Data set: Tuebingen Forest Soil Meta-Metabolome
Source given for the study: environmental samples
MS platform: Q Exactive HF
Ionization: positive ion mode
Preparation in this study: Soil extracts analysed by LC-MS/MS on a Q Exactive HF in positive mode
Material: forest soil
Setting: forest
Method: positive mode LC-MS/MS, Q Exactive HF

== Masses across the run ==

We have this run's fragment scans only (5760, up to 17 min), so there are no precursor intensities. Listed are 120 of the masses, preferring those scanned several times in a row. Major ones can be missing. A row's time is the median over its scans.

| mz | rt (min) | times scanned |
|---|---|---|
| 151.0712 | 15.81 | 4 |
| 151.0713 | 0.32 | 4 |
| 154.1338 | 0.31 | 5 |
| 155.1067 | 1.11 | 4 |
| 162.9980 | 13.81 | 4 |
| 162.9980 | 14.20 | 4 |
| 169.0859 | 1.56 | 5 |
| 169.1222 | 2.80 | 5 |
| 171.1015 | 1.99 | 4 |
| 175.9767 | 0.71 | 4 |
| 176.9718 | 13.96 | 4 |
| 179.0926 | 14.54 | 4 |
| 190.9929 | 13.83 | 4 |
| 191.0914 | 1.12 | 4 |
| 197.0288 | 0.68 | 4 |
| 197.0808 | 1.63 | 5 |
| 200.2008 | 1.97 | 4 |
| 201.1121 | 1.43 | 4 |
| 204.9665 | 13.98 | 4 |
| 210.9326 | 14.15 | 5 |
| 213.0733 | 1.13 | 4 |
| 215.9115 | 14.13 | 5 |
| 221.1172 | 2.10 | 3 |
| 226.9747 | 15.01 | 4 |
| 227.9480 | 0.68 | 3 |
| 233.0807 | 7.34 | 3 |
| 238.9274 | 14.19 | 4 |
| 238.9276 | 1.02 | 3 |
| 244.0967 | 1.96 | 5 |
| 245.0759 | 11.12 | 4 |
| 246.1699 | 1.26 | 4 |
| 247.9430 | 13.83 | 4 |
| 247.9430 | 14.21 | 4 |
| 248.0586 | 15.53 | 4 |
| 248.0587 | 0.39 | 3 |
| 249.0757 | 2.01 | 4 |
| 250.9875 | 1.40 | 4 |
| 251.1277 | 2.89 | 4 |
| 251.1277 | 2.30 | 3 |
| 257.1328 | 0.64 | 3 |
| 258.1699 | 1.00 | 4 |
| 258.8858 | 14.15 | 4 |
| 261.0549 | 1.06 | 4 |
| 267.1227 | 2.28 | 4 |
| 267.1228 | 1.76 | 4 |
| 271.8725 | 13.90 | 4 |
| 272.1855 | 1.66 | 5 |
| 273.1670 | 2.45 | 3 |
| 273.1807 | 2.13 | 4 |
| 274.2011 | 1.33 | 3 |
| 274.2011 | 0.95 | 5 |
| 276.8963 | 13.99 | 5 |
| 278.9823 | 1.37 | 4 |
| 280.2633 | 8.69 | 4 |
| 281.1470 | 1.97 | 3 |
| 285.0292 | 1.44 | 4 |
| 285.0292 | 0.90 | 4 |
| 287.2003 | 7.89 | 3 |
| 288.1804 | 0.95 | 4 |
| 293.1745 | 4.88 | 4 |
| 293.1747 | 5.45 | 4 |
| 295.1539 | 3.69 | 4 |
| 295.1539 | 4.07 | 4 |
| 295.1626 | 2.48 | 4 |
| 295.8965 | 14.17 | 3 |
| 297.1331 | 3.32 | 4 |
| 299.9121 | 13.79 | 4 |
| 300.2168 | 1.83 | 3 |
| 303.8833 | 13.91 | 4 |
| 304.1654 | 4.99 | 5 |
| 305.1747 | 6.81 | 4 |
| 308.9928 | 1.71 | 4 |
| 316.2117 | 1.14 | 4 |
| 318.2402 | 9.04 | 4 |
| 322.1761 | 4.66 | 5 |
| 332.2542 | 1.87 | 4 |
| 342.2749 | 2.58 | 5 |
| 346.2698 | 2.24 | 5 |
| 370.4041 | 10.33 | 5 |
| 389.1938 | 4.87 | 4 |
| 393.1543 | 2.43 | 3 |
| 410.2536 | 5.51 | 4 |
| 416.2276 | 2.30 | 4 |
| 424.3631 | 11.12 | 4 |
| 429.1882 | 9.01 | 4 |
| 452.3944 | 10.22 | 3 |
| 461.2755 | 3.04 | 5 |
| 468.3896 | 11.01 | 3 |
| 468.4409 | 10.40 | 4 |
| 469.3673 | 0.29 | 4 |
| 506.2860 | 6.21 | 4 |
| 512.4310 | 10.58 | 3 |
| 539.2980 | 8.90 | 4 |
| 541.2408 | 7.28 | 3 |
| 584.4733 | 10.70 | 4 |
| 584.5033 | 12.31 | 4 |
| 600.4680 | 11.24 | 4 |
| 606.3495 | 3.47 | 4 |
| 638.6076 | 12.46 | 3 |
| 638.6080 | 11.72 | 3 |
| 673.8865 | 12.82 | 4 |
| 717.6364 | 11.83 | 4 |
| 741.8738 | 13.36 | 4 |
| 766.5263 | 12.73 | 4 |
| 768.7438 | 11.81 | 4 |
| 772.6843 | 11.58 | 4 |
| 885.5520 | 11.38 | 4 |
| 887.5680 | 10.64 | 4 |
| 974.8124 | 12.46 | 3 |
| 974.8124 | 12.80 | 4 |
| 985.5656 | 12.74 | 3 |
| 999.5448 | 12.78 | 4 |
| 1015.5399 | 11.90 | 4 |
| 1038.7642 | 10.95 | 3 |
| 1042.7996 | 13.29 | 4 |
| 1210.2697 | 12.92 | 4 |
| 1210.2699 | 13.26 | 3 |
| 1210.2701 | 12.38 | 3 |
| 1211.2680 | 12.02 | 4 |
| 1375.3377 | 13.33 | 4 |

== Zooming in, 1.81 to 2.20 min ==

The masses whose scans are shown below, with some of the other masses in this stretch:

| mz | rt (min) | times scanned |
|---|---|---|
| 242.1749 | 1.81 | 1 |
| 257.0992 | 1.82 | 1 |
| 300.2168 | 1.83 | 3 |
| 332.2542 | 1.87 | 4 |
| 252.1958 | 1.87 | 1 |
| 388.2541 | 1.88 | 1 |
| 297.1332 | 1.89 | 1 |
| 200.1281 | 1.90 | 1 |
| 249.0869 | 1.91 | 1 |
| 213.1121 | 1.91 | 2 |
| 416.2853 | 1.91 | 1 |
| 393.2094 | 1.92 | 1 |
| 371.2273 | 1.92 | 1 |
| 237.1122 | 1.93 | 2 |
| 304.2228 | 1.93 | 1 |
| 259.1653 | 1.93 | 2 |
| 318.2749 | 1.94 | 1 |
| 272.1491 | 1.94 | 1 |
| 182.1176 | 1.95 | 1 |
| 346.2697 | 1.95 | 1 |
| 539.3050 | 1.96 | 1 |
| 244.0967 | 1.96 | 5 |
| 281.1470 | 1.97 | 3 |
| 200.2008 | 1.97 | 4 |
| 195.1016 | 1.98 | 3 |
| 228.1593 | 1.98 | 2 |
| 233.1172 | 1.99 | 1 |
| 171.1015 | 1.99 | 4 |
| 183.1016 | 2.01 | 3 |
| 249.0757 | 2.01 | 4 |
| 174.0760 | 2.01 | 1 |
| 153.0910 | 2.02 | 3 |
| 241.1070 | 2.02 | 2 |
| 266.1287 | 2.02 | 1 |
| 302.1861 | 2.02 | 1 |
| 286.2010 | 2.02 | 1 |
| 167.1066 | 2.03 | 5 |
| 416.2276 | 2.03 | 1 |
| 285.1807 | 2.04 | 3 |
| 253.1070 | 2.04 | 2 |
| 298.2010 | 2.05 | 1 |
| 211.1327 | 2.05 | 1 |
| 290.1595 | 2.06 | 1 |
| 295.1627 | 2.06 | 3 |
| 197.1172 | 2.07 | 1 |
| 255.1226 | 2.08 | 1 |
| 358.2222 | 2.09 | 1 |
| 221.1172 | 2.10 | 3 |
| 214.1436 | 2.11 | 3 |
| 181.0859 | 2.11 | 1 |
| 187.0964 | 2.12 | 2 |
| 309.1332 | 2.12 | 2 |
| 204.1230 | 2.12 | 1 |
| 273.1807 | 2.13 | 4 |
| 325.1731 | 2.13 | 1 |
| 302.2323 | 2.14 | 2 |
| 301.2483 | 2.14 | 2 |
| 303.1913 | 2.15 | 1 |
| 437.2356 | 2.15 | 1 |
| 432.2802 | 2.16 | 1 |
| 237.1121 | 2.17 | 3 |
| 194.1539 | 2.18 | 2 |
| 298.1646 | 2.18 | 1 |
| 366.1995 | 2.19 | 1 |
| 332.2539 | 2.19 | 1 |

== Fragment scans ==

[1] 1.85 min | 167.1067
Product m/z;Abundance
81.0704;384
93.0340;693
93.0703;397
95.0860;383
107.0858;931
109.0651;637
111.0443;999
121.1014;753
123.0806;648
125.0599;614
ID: The ion is C10H15O2+.
Assigned peaks: 125.0599 = C7H9O2+ loss of C3H6; 111.0443 = C6H7O2+ loss of C4H8; 109.0651 = C7H9O+ loss of C3H6O; 107.0858 = C8H11+ loss of C2H4O2; 95.0860 = C7H11+ loss of C3H4O2; 93.0703 = C7H9+ loss of C3H6O2; 93.0340 = C6H5O+ loss of C4H10O; 81.0704 = C6H9+ loss of C4H6O2

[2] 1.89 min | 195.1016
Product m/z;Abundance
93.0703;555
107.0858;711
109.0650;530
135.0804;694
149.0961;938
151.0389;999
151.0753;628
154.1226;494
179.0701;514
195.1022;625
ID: The ion is C11H15O3+.
Assigned peaks: 195.1022 = C11H15O3+ (precursor); 179.0701 = C10H11O3+ loss of CH4; 151.0753 = C9H11O2+ loss of C2H4O; 151.0389 = C8H7O3+ loss of C3H8; 109.0650 = C7H9O+ loss of C4H6O2; 107.0858 = C8H11+ loss of C3H4O3; 93.0703 = C7H9+ loss of C4H6O3

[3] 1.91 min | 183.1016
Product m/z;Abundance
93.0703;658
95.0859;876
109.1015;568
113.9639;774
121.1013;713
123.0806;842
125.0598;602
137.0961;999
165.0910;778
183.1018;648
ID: The ion is C10H15O3+.
Assigned peaks: 183.1018 = C10H15O3+ (precursor); 165.0910 = C10H13O2+ loss of H2O; 137.0961 = C9H13O+ loss of CH2O2; 125.0598 = C7H9O2+ loss of C3H6O; 109.1015 = C8H13+ loss of C2H2O3; 95.0859 = C7H11+ loss of C3H4O3; 93.0703 = C7H9+ loss of C3H6O3

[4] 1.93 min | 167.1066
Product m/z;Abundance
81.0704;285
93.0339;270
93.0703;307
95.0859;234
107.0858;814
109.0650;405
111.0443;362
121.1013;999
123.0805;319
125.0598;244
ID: The ion is C10H15O2+.
Assigned peaks: 125.0598 = C7H9O2+ loss of C3H6; 111.0443 = C6H7O2+ loss of C4H8; 109.0650 = C7H9O+ loss of C3H6O; 107.0858 = C8H11+ loss of C2H4O2; 95.0859 = C7H11+ loss of C3H4O2; 93.0703 = C7H9+ loss of C3H6O2; 93.0339 = C6H5O+ loss of C4H10O; 81.0704 = C6H9+ loss of C4H6O2

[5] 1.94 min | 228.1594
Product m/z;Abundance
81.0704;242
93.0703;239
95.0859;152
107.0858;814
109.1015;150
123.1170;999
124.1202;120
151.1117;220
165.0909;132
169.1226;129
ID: Likely formula C12H18O3 ([M+NH4]+, ion C12H22NO3+).
Assigned peaks: 169.1226 = C10H17O2+ loss of C2H5NO; 165.0909 = C10H13O2+; 151.1117 = C10H15O+ loss of C2H7NO2; 123.1170 = C9H15+ loss of C3H7NO3; 109.1015 = C8H13+ loss of C4H9NO3; 107.0858 = C8H11+ loss of C4H11NO3; 95.0859 = C7H11+ loss of C5H11NO3; 93.0703 = C7H9+ loss of C5H13NO3; 81.0704 = C6H9+ loss of C6H13NO3

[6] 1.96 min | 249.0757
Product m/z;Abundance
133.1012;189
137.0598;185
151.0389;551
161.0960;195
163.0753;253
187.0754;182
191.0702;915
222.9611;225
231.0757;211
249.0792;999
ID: Ranked ion formulas (unconfirmed): C13H13O5+ 0.88. The first would be C13H12O5 as [M+H]+. Assuming C13H13O5+: assigned ions: 191.0702 C11H11O3+, 187.0754 C12H11O2+, 163.0753 C10H11O2+, 161.0960 C11H13O+, 151.0389 C8H7O3+, 137.0598 C8H9O2+. Precursor loses C3H2O3 to 163.0753.

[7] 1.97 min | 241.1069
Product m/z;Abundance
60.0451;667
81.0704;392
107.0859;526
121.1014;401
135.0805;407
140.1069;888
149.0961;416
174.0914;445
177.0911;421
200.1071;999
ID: Likely formula C12H16O5 ([M+H]+, ion C12H17O5+).
Assigned peaks: 177.0911 = C11H13O2+ loss of CH2O2 + H2O; 107.0859 = C8H11+ loss of C4H6O5; 81.0704 = C6H9+ loss of C6H8O5

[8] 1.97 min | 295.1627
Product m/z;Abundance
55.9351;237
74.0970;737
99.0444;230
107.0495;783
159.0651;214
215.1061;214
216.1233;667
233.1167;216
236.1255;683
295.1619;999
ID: Tentative composition C13H24N2NaO4+. Another ion of the same compound would help confirm this.
Assigned peaks: 295.1619 = C13H24N2NaO4+ (precursor); 236.1255 = C11H19NNaO3+ loss of C2H5NO; 216.1233 = C10H18NO4+ loss of C3H6NNa; 159.0651 = C7H11O4+ loss of C6H13N2Na; 107.0495 = C7H7O+; 99.0444 = C5H7O2+ loss of C8H17N2NaO2; 74.0970 = C4H12N+

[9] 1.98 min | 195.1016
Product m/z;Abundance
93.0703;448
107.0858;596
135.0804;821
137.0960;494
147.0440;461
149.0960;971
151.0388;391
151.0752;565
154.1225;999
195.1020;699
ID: The ion is C11H15O3+.
Assigned peaks: 195.1020 = C11H15O3+ (precursor); 151.0752 = C9H11O2+ loss of C2H4O; 151.0388 = C8H7O3+ loss of C3H8; 147.0440 = C9H7O2+; 137.0960 = C9H13O+ loss of C2H2O2; 107.0858 = C8H11+ loss of C3H4O3; 93.0703 = C7H9+ loss of C4H6O3

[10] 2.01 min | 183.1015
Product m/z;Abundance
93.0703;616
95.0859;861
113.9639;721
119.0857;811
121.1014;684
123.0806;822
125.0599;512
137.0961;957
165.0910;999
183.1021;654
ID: Likely formula C10H14O3 ([M+H]+, ion C10H15O3+).
Assigned peaks: 183.1021 = C10H15O3+ (precursor); 165.0910 = C10H13O2+ loss of H2O; 137.0961 = C9H13O+ loss of CH2O2; 125.0599 = C7H9O2+ loss of C3H6O; 119.0857 = C9H11+ loss of CH2O2 + H2O; 95.0859 = C7H11+ loss of C3H4O3; 93.0703 = C7H9+ loss of C3H6O3

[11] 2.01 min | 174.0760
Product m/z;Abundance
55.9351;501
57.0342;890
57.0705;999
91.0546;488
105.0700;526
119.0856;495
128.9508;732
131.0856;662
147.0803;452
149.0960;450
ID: The ion is C7H12NO4+. Some main peaks are unassigned, so the spectrum may be mixed.

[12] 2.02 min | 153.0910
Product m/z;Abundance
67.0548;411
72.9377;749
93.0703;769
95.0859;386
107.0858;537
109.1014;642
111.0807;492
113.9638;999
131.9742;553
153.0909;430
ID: The ion is C9H13O2+.
Assigned peaks: 153.0909 = C9H13O2+ (precursor); 111.0807 = C7H11O+ loss of C2H2O; 109.1014 = C8H13+ loss of CO2; 107.0858 = C8H11+ loss of CH2O2; 95.0859 = C7H11+ loss of C2H2O2; 93.0703 = C7H9+ loss of C2H4O2; 67.0548 = C5H7+ loss of C4H6O2

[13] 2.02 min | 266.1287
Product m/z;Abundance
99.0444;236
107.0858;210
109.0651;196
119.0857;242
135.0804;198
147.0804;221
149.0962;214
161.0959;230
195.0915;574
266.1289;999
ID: Low-mass fragments fit 119.0857 C9H11+, 99.0444 C5H7O2+.

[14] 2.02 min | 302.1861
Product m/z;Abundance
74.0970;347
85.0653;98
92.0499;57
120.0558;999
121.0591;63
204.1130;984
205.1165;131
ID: Ranked ion formulas (unconfirmed): C17H24N3O2+ 0.74. The first would be C17H23N3O2 as [M+H]+. Assuming C17H24N3O2+: assigned product ions: 204.1130 C11H14N3O+, 120.0558 C6H6N3+, 92.0499 C6H6N+, 85.0653 C5H9O+, 74.0970 C4H12N+.

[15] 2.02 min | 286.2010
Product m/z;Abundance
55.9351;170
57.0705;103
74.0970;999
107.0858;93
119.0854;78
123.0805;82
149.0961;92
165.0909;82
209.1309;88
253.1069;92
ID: The ion is C15H28NO4+.
Assigned peaks: 119.0854 = C9H11+; 107.0858 = C8H11+ loss of C7H17NO4; 57.0705 = C4H9+

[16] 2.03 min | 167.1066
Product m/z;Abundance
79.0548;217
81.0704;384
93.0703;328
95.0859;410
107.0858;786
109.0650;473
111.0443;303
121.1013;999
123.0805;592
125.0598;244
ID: The ion is C10H15O2+.
Assigned peaks: 125.0598 = C7H9O2+ loss of C3H6; 111.0443 = C6H7O2+ loss of C4H8; 109.0650 = C7H9O+ loss of C3H6O; 107.0858 = C8H11+ loss of C2H4O2; 95.0859 = C7H11+ loss of C3H4O2; 93.0703 = C7H9+ loss of C3H6O2; 81.0704 = C6H9+ loss of C4H6O2; 79.0548 = C6H7+ loss of C4H8O2

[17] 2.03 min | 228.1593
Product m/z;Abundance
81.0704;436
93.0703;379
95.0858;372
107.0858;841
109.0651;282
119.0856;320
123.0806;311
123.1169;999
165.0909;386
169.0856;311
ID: Likely formula C12H18O3 ([M+NH4]+, ion C12H22NO3+).
Assigned peaks: 169.0856 = C9H13O3+ loss of C3H9N; 165.0909 = C10H13O2+; 123.1169 = C9H15+ loss of C3H7NO3; 119.0856 = C9H11+; 109.0651 = C7H9O+ loss of C5H13NO2; 107.0858 = C8H11+ loss of C4H11NO3; 95.0858 = C7H11+ loss of C5H11NO3; 93.0703 = C7H9+ loss of C5H13NO3; 81.0704 = C6H9+ loss of C6H13NO3

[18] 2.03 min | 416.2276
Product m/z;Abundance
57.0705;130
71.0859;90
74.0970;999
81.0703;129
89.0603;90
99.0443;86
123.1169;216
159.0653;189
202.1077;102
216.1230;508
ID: Tentative composition C20H34NO8+.
Assigned peaks: 216.1230 = C10H18NO4+; 202.1077 = C9H16NO4+; 159.0653 = C7H11O4+; 123.1169 = C9H15+; 99.0443 = C5H7O2+; 89.0603 = C4H9O2+; 81.0703 = C6H9+; 74.0970 = C4H12N+; 71.0859 = C5H11+; 57.0705 = C4H9+

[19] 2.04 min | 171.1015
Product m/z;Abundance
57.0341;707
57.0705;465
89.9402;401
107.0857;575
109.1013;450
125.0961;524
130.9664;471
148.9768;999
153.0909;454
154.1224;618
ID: Likely formula C9H14O3 ([M+H]+, ion C9H15O3+).
Assigned peaks: 153.0909 = C9H13O2+ loss of H2O; 125.0961 = C8H13O+ loss of CH2O2; 109.1013 = C8H13+ loss of CH2O3; 107.0857 = C8H11+ loss of CH2O2 + H2O; 57.0705 = C4H9+ loss of C5H6O3; 57.0341 = C3H5O+ loss of C6H10O2

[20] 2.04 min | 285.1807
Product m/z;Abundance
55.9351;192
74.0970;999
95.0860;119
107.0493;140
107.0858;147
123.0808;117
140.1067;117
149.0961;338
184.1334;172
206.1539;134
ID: Tentative composition C14H25N2O4+. This spectrum alone may not be enough to confirm it.
Assigned peaks: 206.1539 = C13H20NO+ loss of CH5NO3; 184.1334 = C10H18NO2+ loss of C4H7NO2; 140.1067 = C8H14NO+ loss of C6H11NO3; 107.0858 = C8H11+ loss of C6H14N2O4; 107.0493 = C7H7O+ loss of C7H18N2O3; 95.0860 = C7H11+ loss of C7H14N2O4; 74.0970 = C4H12N+

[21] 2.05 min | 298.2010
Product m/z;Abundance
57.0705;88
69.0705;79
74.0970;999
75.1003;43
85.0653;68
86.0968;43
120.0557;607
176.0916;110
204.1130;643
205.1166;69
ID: Tentative composition C16H28NO4+.

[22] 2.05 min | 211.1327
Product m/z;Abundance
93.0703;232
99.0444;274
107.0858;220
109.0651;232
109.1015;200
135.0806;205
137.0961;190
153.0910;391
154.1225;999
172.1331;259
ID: Likely formula C12H18O3 ([M+H]+, ion C12H19O3+).
Assigned peaks: 153.0910 = C9H13O2+ loss of C3H6O; 137.0961 = C9H13O+ loss of C3H6O2; 109.1015 = C8H13+ loss of C4H6O3; 109.0651 = C7H9O+ loss of C5H10O2; 107.0858 = C8H11+ loss of C4H8O3; 99.0444 = C5H7O2+ loss of C7H12O; 93.0703 = C7H9+ loss of C5H10O3

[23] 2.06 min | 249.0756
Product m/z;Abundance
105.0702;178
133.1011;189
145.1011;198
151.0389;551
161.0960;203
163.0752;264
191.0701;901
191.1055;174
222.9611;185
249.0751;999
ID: The ion is C13H13O5+.
Assigned peaks: 249.0751 = C13H13O5+ (precursor); 191.0701 = C11H11O3+ loss of C2H2O2; 163.0752 = C10H11O2+ loss of C3H2O3; 161.0960 = C11H13O+ loss of C2O4; 151.0389 = C8H7O3+ loss of C5H6O2; 105.0702 = C8H9+ loss of C5H4O5

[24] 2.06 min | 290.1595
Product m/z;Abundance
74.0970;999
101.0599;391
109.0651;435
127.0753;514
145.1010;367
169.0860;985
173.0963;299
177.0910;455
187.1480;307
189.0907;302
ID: Tentative composition C13H24NO6+.
Assigned peaks: 189.0907 = C12H13O2+; 177.0910 = C11H13O2+; 173.0963 = C12H13O+; 169.0860 = C9H13O3+ loss of C4H11NO3; 127.0753 = C7H11O2+ loss of C6H13NO4; 109.0651 = C7H9O+ loss of C6H15NO5; 101.0599 = C5H9O2+ loss of C8H15NO4; 74.0970 = C4H12N+

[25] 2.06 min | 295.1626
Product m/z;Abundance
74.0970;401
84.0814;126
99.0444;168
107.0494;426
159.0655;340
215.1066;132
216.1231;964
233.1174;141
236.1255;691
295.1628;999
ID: The ion is C13H24N2NaO4+. Another ion of the same compound would help confirm this.
Assigned peaks: 295.1628 = C13H24N2NaO4+ (precursor); 236.1255 = C11H19NNaO3+ loss of C2H5NO; 216.1231 = C10H18NO4+ loss of C3H6NNa; 159.0655 = C7H11O4+ loss of C6H13N2Na; 107.0494 = C7H7O+; 99.0444 = C5H7O2+ loss of C8H17N2NaO2; 84.0814 = C5H10N+; 74.0970 = C4H12N+

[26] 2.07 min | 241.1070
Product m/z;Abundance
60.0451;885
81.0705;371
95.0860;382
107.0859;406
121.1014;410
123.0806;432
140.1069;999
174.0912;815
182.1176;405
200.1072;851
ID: Likely formula C12H16O5 ([M+H]+, ion C12H17O5+).
Assigned peaks: 107.0859 = C8H11+ loss of C4H6O5; 95.0860 = C7H11+ loss of C5H6O5; 81.0705 = C6H9+ loss of C6H8O5

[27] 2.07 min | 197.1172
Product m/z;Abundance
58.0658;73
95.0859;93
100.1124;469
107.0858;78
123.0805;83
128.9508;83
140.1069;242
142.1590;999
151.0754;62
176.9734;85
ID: Likely formula C11H16O3 ([M+H]+, ion C11H17O3+). Some main peaks are unassigned, so the spectrum may be mixed.

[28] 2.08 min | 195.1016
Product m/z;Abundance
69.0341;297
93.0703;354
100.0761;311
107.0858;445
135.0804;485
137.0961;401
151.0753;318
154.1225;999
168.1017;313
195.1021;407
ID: Likely formula C11H14O3 ([M+H]+, ion C11H15O3+).
Assigned peaks: 195.1021 = C11H15O3+ (precursor); 151.0753 = C9H11O2+ loss of C2H4O; 137.0961 = C9H13O+ loss of C2H2O2; 107.0858 = C8H11+ loss of C3H4O3; 93.0703 = C7H9+ loss of C4H6O3; 69.0341 = C4H5O+ loss of C7H10O2

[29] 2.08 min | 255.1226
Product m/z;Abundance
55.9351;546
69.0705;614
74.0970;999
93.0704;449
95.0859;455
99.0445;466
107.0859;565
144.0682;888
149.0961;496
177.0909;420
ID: Likely formula C13H18O5 ([M+H]+, ion C13H19O5+).
Assigned peaks: 177.0909 = C11H13O2+ loss of C2H6O3; 107.0859 = C8H11+ loss of C5H8O5; 99.0445 = C5H7O2+ loss of C8H12O3; 95.0859 = C7H11+ loss of C6H8O5; 93.0704 = C7H9+ loss of C6H10O5; 69.0705 = C5H9+ loss of C8H10O5

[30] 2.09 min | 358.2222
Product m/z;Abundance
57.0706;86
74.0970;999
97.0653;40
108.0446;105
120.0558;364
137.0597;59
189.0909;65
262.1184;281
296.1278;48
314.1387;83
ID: Tentative composition C18H32NO6+.
Assigned peaks: 189.0909 = C12H13O2+; 137.0597 = C8H9O2+; 97.0653 = C6H9O+; 57.0706 = C4H9+

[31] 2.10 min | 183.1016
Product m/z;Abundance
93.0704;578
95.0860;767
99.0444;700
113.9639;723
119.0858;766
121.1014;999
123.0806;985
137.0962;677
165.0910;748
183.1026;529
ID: Likely formula C10H14O3 ([M+H]+, ion C10H15O3+).
Assigned peaks: 183.1026 = C10H15O3+ (precursor); 165.0910 = C10H13O2+ loss of H2O; 137.0962 = C9H13O+ loss of CH2O2; 119.0858 = C9H11+ loss of CH2O2 + H2O; 99.0444 = C5H7O2+ loss of C5H8O; 95.0860 = C7H11+ loss of C3H4O3; 93.0704 = C7H9+ loss of C3H6O3

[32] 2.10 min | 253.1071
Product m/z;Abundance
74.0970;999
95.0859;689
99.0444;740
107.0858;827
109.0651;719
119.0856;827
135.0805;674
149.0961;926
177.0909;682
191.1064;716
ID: The ion is C13H17O5+.
Assigned peaks: 191.1064 = C12H15O2+ loss of CH2O3; 177.0909 = C11H13O2+ loss of C2H4O3; 119.0856 = C9H11+ loss of C4H6O5; 109.0651 = C7H9O+ loss of C6H8O4; 107.0858 = C8H11+ loss of C5H6O5; 99.0444 = C5H7O2+ loss of C8H10O3; 95.0859 = C7H11+ loss of C6H6O5

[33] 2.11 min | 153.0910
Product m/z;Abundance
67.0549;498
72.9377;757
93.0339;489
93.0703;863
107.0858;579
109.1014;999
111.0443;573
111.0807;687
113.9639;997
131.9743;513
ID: Appears at about the same time as scan 19, and the two masses fit one molecule, C9H14O3, as [M+H]+ there and [M+H-H2O]+ here. So this ion is probably C9H13O2+.
Assigned peaks: 111.0807 = C7H11O+ loss of C2H2O; 111.0443 = C6H7O2+ loss of C3H6; 109.1014 = C8H13+ loss of CO2; 107.0858 = C8H11+ loss of CH2O2; 93.0703 = C7H9+ loss of C2H4O2; 93.0339 = C6H5O+ loss of C3H8O; 67.0549 = C5H7+ loss of C4H6O2

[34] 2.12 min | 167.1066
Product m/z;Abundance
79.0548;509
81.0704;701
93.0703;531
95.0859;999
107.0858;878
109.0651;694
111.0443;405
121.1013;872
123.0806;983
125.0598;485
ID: The ion is C10H15O2+.
Assigned peaks: 125.0598 = C7H9O2+ loss of C3H6; 111.0443 = C6H7O2+ loss of C4H8; 109.0651 = C7H9O+ loss of C3H6O; 107.0858 = C8H11+ loss of C2H4O2; 95.0859 = C7H11+ loss of C3H4O2; 93.0703 = C7H9+ loss of C3H6O2; 81.0704 = C6H9+ loss of C4H6O2; 79.0548 = C6H7+ loss of C4H8O2

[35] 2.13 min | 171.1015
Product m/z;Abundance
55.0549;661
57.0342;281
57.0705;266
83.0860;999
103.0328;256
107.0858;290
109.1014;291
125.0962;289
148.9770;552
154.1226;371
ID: Likely formula C9H14O3 ([M+H]+, ion C9H15O3+).
Assigned peaks: 125.0962 = C8H13O+ loss of CH2O2; 109.1014 = C8H13+ loss of CH2O3; 107.0858 = C8H11+ loss of CH2O2 + H2O; 83.0860 = C6H11+ loss of C3H4O3; 57.0705 = C4H9+ loss of C5H6O3; 57.0342 = C3H5O+ loss of C6H10O2; 55.0549 = C4H7+ loss of C5H8O3

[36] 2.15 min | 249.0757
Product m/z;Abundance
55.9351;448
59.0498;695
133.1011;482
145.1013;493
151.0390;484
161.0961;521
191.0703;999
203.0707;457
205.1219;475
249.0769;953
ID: The ion is C13H13O5+.
Assigned peaks: 249.0769 = C13H13O5+ (precursor); 203.0707 = C12H11O3+ loss of CH2O2; 191.0703 = C11H11O3+ loss of C2H2O2; 161.0961 = C11H13O+ loss of C2O4; 151.0390 = C8H7O3+ loss of C5H6O2; 59.0498 = C3H7O+ loss of C10H6O4

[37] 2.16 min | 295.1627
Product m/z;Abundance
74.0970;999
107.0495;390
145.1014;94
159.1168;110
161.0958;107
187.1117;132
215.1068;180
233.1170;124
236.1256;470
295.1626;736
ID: Tentative composition C13H24N2NaO4+. Another ion of the same compound would help confirm this.
Assigned peaks: 295.1626 = C13H24N2NaO4+ (precursor); 236.1256 = C11H19NNaO3+ loss of C2H5NO; 161.0958 = C11H13O+; 107.0495 = C7H7O+; 74.0970 = C4H12N+

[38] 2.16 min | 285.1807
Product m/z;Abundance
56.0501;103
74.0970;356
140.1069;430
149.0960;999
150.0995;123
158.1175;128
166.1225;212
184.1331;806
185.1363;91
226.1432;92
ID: The ion is C14H25N2O4+. Another ion of the same compound would help confirm this.
Assigned peaks: 184.1331 = C10H18NO2+ loss of C4H7NO2; 166.1225 = C10H16NO+ loss of C4H9NO3; 158.1175 = C8H16NO2+ loss of C6H9NO2; 140.1069 = C8H14NO+ loss of C6H11NO3; 74.0970 = C4H12N+; 56.0501 = C3H6N+

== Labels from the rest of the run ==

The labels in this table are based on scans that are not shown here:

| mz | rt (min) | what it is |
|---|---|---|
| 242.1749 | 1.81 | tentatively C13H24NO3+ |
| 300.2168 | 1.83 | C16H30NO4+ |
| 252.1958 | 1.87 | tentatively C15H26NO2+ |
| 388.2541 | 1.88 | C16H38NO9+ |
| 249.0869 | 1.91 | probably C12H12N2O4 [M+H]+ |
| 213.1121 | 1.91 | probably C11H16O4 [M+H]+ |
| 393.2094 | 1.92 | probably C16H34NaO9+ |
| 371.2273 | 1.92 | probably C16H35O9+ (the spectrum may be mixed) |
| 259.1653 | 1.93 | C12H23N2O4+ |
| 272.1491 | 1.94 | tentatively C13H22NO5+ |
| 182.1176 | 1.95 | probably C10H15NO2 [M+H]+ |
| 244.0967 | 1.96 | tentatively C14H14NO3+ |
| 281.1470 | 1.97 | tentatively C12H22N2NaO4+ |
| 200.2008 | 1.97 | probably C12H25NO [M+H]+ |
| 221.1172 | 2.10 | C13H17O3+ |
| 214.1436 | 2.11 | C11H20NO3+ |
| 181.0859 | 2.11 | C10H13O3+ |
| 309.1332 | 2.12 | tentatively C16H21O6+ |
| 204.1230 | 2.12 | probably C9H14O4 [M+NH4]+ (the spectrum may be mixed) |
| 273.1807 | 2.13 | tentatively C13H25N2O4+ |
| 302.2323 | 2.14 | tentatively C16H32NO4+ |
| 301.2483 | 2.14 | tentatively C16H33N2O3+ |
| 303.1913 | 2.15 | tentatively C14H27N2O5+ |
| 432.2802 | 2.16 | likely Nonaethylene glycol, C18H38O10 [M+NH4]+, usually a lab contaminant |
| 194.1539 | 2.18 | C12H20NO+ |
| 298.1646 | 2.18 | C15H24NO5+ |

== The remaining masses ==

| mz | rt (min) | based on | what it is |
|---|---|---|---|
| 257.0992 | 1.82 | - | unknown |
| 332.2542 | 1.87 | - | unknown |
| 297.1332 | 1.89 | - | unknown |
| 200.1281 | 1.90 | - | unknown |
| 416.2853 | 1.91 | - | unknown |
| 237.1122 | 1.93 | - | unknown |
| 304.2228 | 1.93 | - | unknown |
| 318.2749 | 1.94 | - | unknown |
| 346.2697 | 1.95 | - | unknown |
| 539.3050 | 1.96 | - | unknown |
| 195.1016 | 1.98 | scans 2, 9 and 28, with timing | probably [M+H-H2O]+ of the molecule that gives 213.1121 (C11H16O4) |
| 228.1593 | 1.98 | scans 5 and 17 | probably C12H18O3 [M+NH4]+ |
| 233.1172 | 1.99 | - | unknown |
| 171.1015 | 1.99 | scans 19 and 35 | probably C9H14O3 [M+H]+ |
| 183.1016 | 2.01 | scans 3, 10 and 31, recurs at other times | probably C10H14O3 [M+H]+ (perhaps background, or a peak's tail) |
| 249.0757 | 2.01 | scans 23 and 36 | C13H13O5+ |
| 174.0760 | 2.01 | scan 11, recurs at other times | probably C7H12NO4+ (the spectrum may be mixed) (perhaps background, or a peak's tail) |
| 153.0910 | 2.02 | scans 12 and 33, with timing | probably [M+H-H2O]+ of the molecule that gives 171.1015 (C9H14O3) |
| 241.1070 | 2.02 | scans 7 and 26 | probably C12H16O5 [M+H]+ |
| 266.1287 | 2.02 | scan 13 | unknown |
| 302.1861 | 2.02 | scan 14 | unknown |
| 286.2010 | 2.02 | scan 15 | C15H28NO4+ |
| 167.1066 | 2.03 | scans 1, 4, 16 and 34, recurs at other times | C10H15O2+ (perhaps background, or a peak's tail) |
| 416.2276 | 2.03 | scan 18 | tentatively C20H34NO8+ |
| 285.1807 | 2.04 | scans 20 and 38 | tentatively C14H25N2O4+ |
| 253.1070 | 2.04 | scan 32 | C13H17O5+ |
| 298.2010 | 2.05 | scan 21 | tentatively C16H28NO4+ |
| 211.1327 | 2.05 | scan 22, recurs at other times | probably C12H18O3 [M+H]+ (perhaps background, or a peak's tail) |
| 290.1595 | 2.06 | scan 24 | tentatively C13H24NO6+ |
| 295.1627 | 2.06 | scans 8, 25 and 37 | tentatively C13H24N2NaO4+ |
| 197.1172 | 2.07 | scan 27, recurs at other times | probably C11H16O3 [M+H]+ (the spectrum may be mixed) (perhaps background, or a peak's tail) |
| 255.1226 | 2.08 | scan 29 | probably C13H18O5 [M+H]+ |
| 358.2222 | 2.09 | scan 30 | tentatively C18H32NO6+ |
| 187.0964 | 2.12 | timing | probably [M+H]+ of the molecule that gives 204.1230 (C9H14O4) |
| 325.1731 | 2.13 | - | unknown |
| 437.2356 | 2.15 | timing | probably [M+Na]+ of the molecule that gives 432.2802 (likely Nonaethylene glycol), usually a lab contaminant |
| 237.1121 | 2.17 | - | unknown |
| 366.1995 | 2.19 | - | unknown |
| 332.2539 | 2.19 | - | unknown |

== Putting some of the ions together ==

- At 1.91 min, 2 masses probably come from one molecule, C11H16O4: 213.1121 [M+H]+ and 195.1016 [M+H-H2O]+.
- At 1.99 min, 2 masses probably come from one molecule, C9H14O3: 171.1015 [M+H]+ and 153.0910 [M+H-H2O]+.
- At 2.12 min, 2 masses probably come from one molecule, C9H14O4: 204.1230 [M+NH4]+ and 187.0964 [M+H]+.
- At 2.16 min, 2 masses probably come from one molecule, likely Nonaethylene glycol (C18H38O10), usually a lab contaminant: 432.2802 [M+NH4]+ and 437.2356 [M+Na]+.